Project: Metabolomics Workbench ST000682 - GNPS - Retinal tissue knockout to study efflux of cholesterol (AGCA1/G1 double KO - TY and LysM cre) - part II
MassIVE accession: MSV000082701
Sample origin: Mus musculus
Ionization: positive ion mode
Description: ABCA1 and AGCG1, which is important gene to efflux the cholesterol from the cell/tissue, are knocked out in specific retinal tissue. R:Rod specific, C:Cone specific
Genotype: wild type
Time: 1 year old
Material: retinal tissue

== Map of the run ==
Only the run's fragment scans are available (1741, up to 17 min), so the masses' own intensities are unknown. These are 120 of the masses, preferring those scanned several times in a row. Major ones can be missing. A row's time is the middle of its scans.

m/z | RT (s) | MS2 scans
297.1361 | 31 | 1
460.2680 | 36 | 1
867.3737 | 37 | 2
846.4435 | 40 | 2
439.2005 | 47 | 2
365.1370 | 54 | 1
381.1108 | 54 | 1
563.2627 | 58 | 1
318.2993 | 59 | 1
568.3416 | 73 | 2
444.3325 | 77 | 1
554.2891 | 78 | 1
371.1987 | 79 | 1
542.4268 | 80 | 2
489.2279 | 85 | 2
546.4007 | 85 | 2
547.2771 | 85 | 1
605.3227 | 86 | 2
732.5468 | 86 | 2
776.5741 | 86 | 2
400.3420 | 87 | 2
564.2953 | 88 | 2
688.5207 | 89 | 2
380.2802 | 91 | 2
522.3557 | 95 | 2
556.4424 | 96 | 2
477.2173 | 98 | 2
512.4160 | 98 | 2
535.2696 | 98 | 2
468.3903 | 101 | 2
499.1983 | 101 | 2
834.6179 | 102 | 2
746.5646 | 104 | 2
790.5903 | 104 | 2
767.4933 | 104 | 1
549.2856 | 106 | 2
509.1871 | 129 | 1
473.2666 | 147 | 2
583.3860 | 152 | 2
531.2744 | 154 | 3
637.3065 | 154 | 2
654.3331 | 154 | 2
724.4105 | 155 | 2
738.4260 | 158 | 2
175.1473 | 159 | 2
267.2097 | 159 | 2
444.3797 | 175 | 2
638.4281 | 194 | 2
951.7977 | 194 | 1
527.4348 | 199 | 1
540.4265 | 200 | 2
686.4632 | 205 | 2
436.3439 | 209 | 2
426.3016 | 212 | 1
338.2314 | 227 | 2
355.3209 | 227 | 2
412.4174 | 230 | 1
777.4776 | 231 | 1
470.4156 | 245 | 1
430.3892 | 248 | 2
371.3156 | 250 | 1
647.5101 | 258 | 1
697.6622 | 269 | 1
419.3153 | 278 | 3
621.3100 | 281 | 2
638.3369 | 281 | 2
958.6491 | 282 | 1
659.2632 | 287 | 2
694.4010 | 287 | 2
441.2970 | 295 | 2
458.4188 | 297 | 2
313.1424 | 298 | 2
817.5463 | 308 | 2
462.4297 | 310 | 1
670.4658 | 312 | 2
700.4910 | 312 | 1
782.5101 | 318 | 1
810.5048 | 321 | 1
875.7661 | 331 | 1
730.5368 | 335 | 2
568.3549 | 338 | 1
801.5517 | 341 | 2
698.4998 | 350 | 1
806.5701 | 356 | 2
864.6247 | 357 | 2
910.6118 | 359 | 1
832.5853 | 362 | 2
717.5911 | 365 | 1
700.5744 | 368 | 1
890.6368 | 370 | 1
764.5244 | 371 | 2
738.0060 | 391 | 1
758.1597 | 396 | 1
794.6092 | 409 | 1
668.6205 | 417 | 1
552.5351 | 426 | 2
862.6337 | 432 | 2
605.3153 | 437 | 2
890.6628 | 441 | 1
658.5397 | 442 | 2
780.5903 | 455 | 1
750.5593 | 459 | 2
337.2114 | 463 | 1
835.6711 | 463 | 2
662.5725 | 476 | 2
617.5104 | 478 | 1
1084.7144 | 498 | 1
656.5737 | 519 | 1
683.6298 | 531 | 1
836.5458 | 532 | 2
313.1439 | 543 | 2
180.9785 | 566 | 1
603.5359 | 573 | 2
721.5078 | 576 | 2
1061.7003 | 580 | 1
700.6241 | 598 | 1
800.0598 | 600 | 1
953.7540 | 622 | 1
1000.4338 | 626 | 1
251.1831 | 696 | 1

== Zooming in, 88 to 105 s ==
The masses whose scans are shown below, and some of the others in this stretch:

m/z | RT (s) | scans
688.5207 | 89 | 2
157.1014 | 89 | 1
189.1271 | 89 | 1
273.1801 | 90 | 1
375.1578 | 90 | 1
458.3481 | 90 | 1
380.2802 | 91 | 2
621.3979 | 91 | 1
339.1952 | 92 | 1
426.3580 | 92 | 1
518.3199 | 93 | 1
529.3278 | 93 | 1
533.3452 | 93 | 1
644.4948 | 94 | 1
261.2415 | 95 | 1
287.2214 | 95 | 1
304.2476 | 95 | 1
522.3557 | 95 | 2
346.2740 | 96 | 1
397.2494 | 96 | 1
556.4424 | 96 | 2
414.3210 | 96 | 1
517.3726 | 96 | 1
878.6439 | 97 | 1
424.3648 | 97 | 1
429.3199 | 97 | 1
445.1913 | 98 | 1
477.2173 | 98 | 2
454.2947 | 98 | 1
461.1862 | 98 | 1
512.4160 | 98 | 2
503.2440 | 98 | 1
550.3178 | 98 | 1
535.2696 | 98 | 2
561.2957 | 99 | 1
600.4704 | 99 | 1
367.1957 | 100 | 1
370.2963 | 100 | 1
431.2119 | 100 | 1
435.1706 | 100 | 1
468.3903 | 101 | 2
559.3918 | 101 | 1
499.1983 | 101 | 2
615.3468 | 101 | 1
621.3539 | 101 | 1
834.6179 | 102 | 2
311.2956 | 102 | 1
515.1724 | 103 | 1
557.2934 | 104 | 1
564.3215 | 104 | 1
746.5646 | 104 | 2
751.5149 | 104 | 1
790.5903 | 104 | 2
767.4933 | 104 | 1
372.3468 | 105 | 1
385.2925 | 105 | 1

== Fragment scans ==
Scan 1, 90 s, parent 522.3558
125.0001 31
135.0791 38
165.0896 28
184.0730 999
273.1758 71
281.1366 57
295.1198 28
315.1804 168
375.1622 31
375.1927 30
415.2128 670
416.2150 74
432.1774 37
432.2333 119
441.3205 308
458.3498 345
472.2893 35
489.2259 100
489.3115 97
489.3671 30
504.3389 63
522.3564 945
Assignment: Ion formula C26H53NO7P+; adduct and structure open.

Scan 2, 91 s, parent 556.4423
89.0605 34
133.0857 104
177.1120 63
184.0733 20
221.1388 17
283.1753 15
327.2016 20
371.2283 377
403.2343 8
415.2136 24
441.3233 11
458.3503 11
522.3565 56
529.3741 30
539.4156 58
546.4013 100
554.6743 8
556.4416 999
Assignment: Tentatively Octaethylene glycol monododecyl ether, CCCCCCCCCCCCOCCOCCOCCOCCOCCOCCOCCOCCO or a related isomer (C28H58O9, [M+NH4]+). Confidence 0.69. Likely class: Organooxygen compounds.
Annotated peaks: 89.0605 C4H9O2+ | 133.0857 C6H13O3+ | 177.1120 C8H17O4+ | 221.1388 C10H21O5+ | 327.2016 C14H31O8+ | 371.2283 C16H35O9+ | 539.4156 C28H59O9+ | 556.4416 C28H62NO9+ (precursor)

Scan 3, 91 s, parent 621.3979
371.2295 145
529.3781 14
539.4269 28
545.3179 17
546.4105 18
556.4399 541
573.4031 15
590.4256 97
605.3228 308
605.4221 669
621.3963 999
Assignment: Ion formula probably C30H62KO10+. Another ion of the same compound would help confirm this. Some main peaks are unassigned, so the spectrum may be mixed.

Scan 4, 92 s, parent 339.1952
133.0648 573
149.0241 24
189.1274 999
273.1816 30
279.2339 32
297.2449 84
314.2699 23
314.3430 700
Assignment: Ion formula probably C22H27O3+. Confidence 0.83.
Annotated peaks: 133.0648 C9H9O+ | 189.1274 C13H17O+

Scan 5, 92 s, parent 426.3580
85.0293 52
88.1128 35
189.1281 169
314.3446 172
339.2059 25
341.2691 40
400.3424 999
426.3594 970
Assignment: Ion formula probably C25H48NO4+. Confidence 0.78. Likely class: Fatty Acyls.
Annotated peaks: 85.0293 C4H5O2+ | 189.1281 C13H17O+ | 314.3446 C20H44NO+ | 341.2691 C20H37O4+ | 400.3424 C23H46NO4+ | 426.3594 C25H48NO4+ (precursor)

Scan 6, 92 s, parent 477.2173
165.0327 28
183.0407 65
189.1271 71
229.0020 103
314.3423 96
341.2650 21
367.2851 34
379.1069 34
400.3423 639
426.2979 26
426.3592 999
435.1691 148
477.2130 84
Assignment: Ion formula probably C22H39O7P2+. This scan alone may not settle the call. Some main peaks are unassigned, so the spectrum may be mixed.

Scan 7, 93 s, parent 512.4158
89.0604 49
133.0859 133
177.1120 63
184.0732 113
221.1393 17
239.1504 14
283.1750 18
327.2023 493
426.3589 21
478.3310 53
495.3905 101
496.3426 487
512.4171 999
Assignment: Ion C26H58NO8+, likely [M+NH4]+ of C26H54O8; structure open. Confidence 0.98. Likely class: Organooxygen compounds.
Annotated peaks: 89.0604 C4H9O2+ | 133.0859 C6H13O3+ | 177.1120 C8H17O4+ | 327.2023 C14H31O8+ | 426.3589 C25H48NO4+ | 495.3905 C26H55O8+ | 512.4171 C26H58NO8+ (precursor)
Possible structures for C26H54O8 [M+NH4]+ (probability): 24% Dodecylheptaglycol, CCCCCCCCCCCCOCCOCCOCCOCCOCCOCCOCCO | 4% CCCCCCCCCCC(C)OCCOCCOCCOCCOCCOCCOCCO (in silico) | 4% CCCCCCCC(CCCC)OCCOCCOCCOCCOCCOCCOCCO | 68% not listed

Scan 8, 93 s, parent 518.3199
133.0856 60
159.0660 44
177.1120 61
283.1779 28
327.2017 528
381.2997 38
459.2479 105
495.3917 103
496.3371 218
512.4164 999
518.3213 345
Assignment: Ion formula C24H50NNaO7P+; adduct and structure open. Some main peaks are unassigned, so the spectrum may be mixed.

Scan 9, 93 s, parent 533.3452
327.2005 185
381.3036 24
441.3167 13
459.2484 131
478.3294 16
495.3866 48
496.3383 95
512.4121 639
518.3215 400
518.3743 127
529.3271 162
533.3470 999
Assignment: Elutes with scan 7, and together they fit one molecule, C26H54O8, as [M+NH4]+ there and [M+K]+ here. So this ion is probably C26H54KO8+.

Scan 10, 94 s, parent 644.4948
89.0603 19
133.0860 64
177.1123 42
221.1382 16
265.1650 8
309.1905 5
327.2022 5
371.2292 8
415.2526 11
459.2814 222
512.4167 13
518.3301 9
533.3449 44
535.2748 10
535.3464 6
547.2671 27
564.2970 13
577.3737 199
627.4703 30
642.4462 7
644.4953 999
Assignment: Ion C32H70NO11+, likely [M+NH4]+ of C32H66O11; structure open. Confidence 0.95. Likely class: Organooxygen compounds.
Annotated peaks: 89.0603 C4H9O2+ | 133.0860 C6H13O3+ | 177.1123 C8H17O4+ | 221.1382 C10H21O5+ | 415.2526 C18H39O10+ | 459.2814 C20H43O11+ | 627.4703 C32H67O11+ | 644.4953 C32H70NO11+ (precursor)
Possible structures for C32H66O11 [M+NH4]+ (probability): 24% CCCCCCCCCCCCOCCOCCOCCOCCOCCOCCOCCOCCOCCOCCO | 4% CCCCCCCCCCC(C)OCCOCCOCCOCCOCCOCCOCCOCCOCCOCCO (in silico) | 3% CC(C)CC(C)CC(CC(C)C)OCCOCCOCCOCCOCCOCCOCCOCCOCCOCCO | 69% not listed

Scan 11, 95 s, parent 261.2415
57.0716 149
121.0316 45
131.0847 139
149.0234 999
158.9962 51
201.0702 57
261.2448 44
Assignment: Ion formula probably C15H33O3+. Another ion of the same compound would help confirm this. Some main peaks are unassigned, so the spectrum may be mixed.

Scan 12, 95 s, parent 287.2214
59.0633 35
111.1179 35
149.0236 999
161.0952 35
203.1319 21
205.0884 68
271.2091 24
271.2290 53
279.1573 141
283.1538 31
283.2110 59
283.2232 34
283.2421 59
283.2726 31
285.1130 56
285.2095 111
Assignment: Ion C16H31O4+, likely [M+H]+ of C16H30O4; structure open.

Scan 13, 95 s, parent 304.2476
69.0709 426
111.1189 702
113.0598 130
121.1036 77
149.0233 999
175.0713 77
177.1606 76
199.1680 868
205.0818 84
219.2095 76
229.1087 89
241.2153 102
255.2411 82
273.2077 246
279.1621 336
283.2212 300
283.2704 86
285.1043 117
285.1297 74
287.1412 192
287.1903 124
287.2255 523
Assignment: Elutes with scan 12, and together they fit one molecule, C16H30O4, as [M+H]+ there and [M+NH4]+ here. The ion is then C16H34NO4+.

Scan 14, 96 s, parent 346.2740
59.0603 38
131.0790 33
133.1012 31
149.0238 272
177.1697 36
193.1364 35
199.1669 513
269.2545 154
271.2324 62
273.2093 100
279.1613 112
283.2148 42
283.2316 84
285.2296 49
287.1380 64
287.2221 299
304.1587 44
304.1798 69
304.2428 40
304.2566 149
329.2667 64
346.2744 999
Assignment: Ion formula probably C22H36NO2+.

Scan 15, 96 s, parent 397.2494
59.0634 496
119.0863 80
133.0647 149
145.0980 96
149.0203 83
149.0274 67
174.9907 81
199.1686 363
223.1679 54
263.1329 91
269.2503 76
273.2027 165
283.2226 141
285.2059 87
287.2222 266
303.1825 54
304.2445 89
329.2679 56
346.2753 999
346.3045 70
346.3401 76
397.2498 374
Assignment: Ion formula probably C24H33N2O3+. This scan alone may not settle the call. Some main peaks are unassigned, so the spectrum may be mixed.

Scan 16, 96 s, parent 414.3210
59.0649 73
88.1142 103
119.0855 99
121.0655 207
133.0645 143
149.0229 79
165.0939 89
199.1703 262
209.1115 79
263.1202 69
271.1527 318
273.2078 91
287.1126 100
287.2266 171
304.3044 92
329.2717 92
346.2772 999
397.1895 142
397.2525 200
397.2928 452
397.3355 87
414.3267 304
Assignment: Losses from the precursor: NH3 to 397.2928. Ranked ion formulas (unconfirmed): C23H44NO5+ 0.85. If C23H44NO5+: assigned ions: 397.2928 C23H41O5+, 346.2772 C22H36NO2+, 273.2078 C15H29O4+, 271.1527 C14H23O5+, 199.1703 C12H23O2+, 149.0229 C8H5O3+, 133.0645 C9H9O+, 121.0655 C8H9O+, 119.0855 C9H11+.

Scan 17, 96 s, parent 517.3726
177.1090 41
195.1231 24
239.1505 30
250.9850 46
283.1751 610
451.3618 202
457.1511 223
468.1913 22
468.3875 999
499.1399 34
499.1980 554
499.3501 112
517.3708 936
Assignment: Appears at about the same time as scan 7, and the two masses fit one molecule, C26H54O8, as [M+NH4]+ there and [M+Na]+ here. The ion is then C26H54NaO8+.

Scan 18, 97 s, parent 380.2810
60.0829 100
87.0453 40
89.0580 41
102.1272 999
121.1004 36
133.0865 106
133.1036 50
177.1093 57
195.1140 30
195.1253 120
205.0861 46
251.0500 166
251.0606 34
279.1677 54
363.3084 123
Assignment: Ion formula probably C22H38NO4+. May be an in-source fragment. Confidence 0.78.
Annotated peaks: 87.0453 C4H7O2+ | 102.1272 C6H16N+ | 205.0861 C12H13O3+

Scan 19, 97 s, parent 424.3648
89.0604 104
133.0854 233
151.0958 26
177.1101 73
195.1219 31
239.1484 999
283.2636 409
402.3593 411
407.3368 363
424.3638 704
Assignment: Likely Laureth-5, CCCCCCCCCCCCOCCOCCOCCOCCOCCO or a close isomer (C22H46O6, [M+NH4]+). Confidence 0.75. Likely class: Organooxygen compounds.
Annotated peaks: 239.1484 C10H23O6+ | 407.3368 C22H47O6+ | 424.3638 C22H50NO6+ (precursor)

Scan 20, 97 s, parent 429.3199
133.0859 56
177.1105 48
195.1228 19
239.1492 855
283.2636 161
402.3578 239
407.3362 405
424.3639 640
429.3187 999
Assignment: Comes out with scan 19, and together they fit one molecule, C22H46O6, as [M+NH4]+ there and [M+Na]+ here. So this ion is probably C22H46NaO6+.

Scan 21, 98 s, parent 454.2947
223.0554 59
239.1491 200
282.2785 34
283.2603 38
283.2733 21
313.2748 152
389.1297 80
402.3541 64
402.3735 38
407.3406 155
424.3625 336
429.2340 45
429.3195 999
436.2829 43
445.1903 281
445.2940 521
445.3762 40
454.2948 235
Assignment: Ion formula probably C21H45NO7P+. Some main peaks are unassigned, so the spectrum may be mixed.

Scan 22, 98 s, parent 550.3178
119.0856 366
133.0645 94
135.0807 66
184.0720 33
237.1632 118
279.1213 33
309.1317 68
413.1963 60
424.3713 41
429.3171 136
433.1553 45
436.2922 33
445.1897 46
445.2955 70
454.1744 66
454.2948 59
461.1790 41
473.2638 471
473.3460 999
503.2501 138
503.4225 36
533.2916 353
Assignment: Precursor ion composition C28H49KNO7+; no structure assigned.
Annotated peaks: 119.0856 C9H11+ | 133.0645 C9H9O+ | 135.0807 C9H11O+ | 309.1317 C16H21O6+ | 413.1963 C19H34KO7+ | 429.3171 C26H46KO2+ | 473.2638 C26H42KO5+ | 533.2916 C28H46KO7+

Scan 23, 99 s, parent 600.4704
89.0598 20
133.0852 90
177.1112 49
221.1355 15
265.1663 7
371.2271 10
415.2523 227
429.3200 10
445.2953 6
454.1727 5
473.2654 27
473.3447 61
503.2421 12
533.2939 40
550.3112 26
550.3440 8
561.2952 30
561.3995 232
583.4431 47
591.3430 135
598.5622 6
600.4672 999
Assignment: Ion formula C30H66NO10+; adduct and structure open.

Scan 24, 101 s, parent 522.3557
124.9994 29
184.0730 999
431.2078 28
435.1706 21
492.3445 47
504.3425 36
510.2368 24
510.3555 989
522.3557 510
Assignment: Ion formula C26H53NO7P+; adduct and structure open. Confidence 1.00. Likely class: Glycerophospholipids.
Annotated peaks: 184.0730 C5H15NO4P+ | 492.3445 C25H51NO6P+ | 522.3557 C26H53NO7P+ (precursor)

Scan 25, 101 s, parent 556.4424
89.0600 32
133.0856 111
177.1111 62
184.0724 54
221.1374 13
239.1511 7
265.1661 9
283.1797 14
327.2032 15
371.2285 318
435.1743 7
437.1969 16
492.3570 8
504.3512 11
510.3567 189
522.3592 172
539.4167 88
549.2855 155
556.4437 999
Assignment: Tentatively Octaethylene glycol monododecyl ether, CCCCCCCCCCCCOCCOCCOCCOCCOCCOCCOCCOCCO or a related isomer (C28H58O9, [M+NH4]+). Confidence 0.59. Likely class: Organooxygen compounds.
Annotated peaks: 89.0600 C4H9O2+ | 133.0856 C6H13O3+ | 177.1111 C8H17O4+ | 221.1374 C10H21O5+ | 327.2032 C14H31O8+ | 371.2285 C16H35O9+ | 539.4167 C28H59O9+ | 556.4437 C28H62NO9+ (precursor)

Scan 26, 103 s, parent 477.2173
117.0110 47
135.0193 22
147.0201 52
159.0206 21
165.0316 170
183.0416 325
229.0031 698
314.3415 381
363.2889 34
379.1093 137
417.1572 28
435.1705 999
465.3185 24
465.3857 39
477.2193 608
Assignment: Ion formula probably C22H39O7P2+. Confidence 0.74.
Annotated peaks: 147.0201 C5H8O3P+ | 165.0316 C5H10O4P+ | 229.0031 C5H11O6P2+ | 379.1093 C15H25O7P2+ | 435.1705 C19H33O7P2+ | 477.2193 C22H39O7P2+ (precursor)

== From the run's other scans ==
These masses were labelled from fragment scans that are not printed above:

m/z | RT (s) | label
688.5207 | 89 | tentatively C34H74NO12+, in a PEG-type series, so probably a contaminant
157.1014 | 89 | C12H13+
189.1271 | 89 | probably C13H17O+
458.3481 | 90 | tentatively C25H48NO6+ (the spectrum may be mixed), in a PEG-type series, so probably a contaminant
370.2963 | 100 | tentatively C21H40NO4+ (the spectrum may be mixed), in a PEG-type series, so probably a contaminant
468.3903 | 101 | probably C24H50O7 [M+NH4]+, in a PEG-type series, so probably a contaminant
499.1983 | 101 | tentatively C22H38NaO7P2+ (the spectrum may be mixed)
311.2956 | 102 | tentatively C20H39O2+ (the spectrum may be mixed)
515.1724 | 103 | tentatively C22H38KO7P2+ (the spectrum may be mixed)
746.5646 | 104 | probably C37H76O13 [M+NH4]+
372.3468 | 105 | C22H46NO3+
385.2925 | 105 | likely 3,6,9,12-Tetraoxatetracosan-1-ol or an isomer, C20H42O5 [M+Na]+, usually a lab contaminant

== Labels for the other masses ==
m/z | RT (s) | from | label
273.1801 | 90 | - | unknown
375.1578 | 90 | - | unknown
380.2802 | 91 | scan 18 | tentatively C22H38NO4+
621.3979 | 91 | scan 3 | tentatively C30H62KO10+ (the spectrum may be mixed), in a PEG-type series, so probably a contaminant
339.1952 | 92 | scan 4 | tentatively C22H27O3+
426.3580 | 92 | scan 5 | tentatively C25H48NO4+
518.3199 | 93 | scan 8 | probably C24H50NNaO7P+ (the spectrum may be mixed)
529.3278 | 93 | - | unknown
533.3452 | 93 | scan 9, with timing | probably [M+K]+ of the molecule that gives 512.4160 (C26H54O8), in a PEG-type series, so probably a contaminant
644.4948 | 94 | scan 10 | probably C32H66O11 [M+NH4]+, in a PEG-type series, so probably a contaminant
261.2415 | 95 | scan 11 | tentatively C15H33O3+ (the spectrum may be mixed)
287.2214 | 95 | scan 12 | probably C16H30O4 [M+H]+
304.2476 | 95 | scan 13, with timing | probably [M+NH4]+ of the molecule that gives 287.2214 (C16H30O4)
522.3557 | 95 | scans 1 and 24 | probably C26H53NO7P+
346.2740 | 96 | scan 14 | tentatively C22H36NO2+
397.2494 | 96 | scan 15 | tentatively C24H33N2O3+ (the spectrum may be mixed)
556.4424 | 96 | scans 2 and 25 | tentatively Octaethylene glycol monododecyl ether or an isomer, C28H58O9 [M+NH4]+, usually a lab contaminant
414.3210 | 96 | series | probably a PEG-type polymer or detergent, one of a series with steps of C2H4O
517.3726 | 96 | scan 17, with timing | probably [M+Na]+ of the molecule that gives 512.4160 (C26H54O8), in a PEG-type series, so probably a contaminant
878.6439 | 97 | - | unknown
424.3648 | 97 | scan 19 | likely Laureth-5 or an isomer, C22H46O6 [M+NH4]+, usually a lab contaminant
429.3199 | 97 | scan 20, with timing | probably [M+Na]+ of the molecule that gives 424.3648 (likely Laureth-5 or an isomer), usually a lab contaminant
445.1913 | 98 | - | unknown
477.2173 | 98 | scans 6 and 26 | tentatively C22H39O7P2+ (the spectrum may be mixed)
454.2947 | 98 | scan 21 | tentatively C21H45NO7P+ (the spectrum may be mixed)
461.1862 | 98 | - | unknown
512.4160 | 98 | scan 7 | probably C26H54O8 [M+NH4]+, in a PEG-type series, so probably a contaminant
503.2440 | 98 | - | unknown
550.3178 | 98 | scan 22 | C28H49KNO7+
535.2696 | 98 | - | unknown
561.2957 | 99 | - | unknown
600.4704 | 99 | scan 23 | probably C30H66NO10+, in a PEG-type series, so probably a contaminant
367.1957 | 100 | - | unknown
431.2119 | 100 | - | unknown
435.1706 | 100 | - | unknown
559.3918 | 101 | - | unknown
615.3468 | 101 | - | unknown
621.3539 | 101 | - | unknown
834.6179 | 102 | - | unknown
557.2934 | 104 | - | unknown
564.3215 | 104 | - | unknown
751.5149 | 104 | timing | probably [M+Na]+ of the molecule that gives 746.5646 (C37H76O13)
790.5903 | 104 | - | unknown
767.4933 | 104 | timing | probably [M+K]+ of the molecule that gives 746.5646 (C37H76O13)

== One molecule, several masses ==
- At 95 s, 2 masses probably come from one molecule, C16H30O4: 287.2214 [M+H]+ and 304.2476 [M+NH4]+.
- At 97 s, 2 masses probably come from one molecule, likely Laureth-5 or an isomer (C22H46O6), usually a lab contaminant: 424.3648 [M+NH4]+ and 429.3199 [M+Na]+.
- At 98 s, 3 masses probably come from one molecule, C26H54O8, in a PEG-type series, so probably a contaminant: 512.4160 [M+NH4]+, 517.3726 [M+Na]+ and 533.3452 [M+K]+.
- At 104 s, 3 masses probably come from one molecule, C37H76O13: 746.5646 [M+NH4]+, 751.5149 [M+Na]+ and 767.4933 [M+K]+.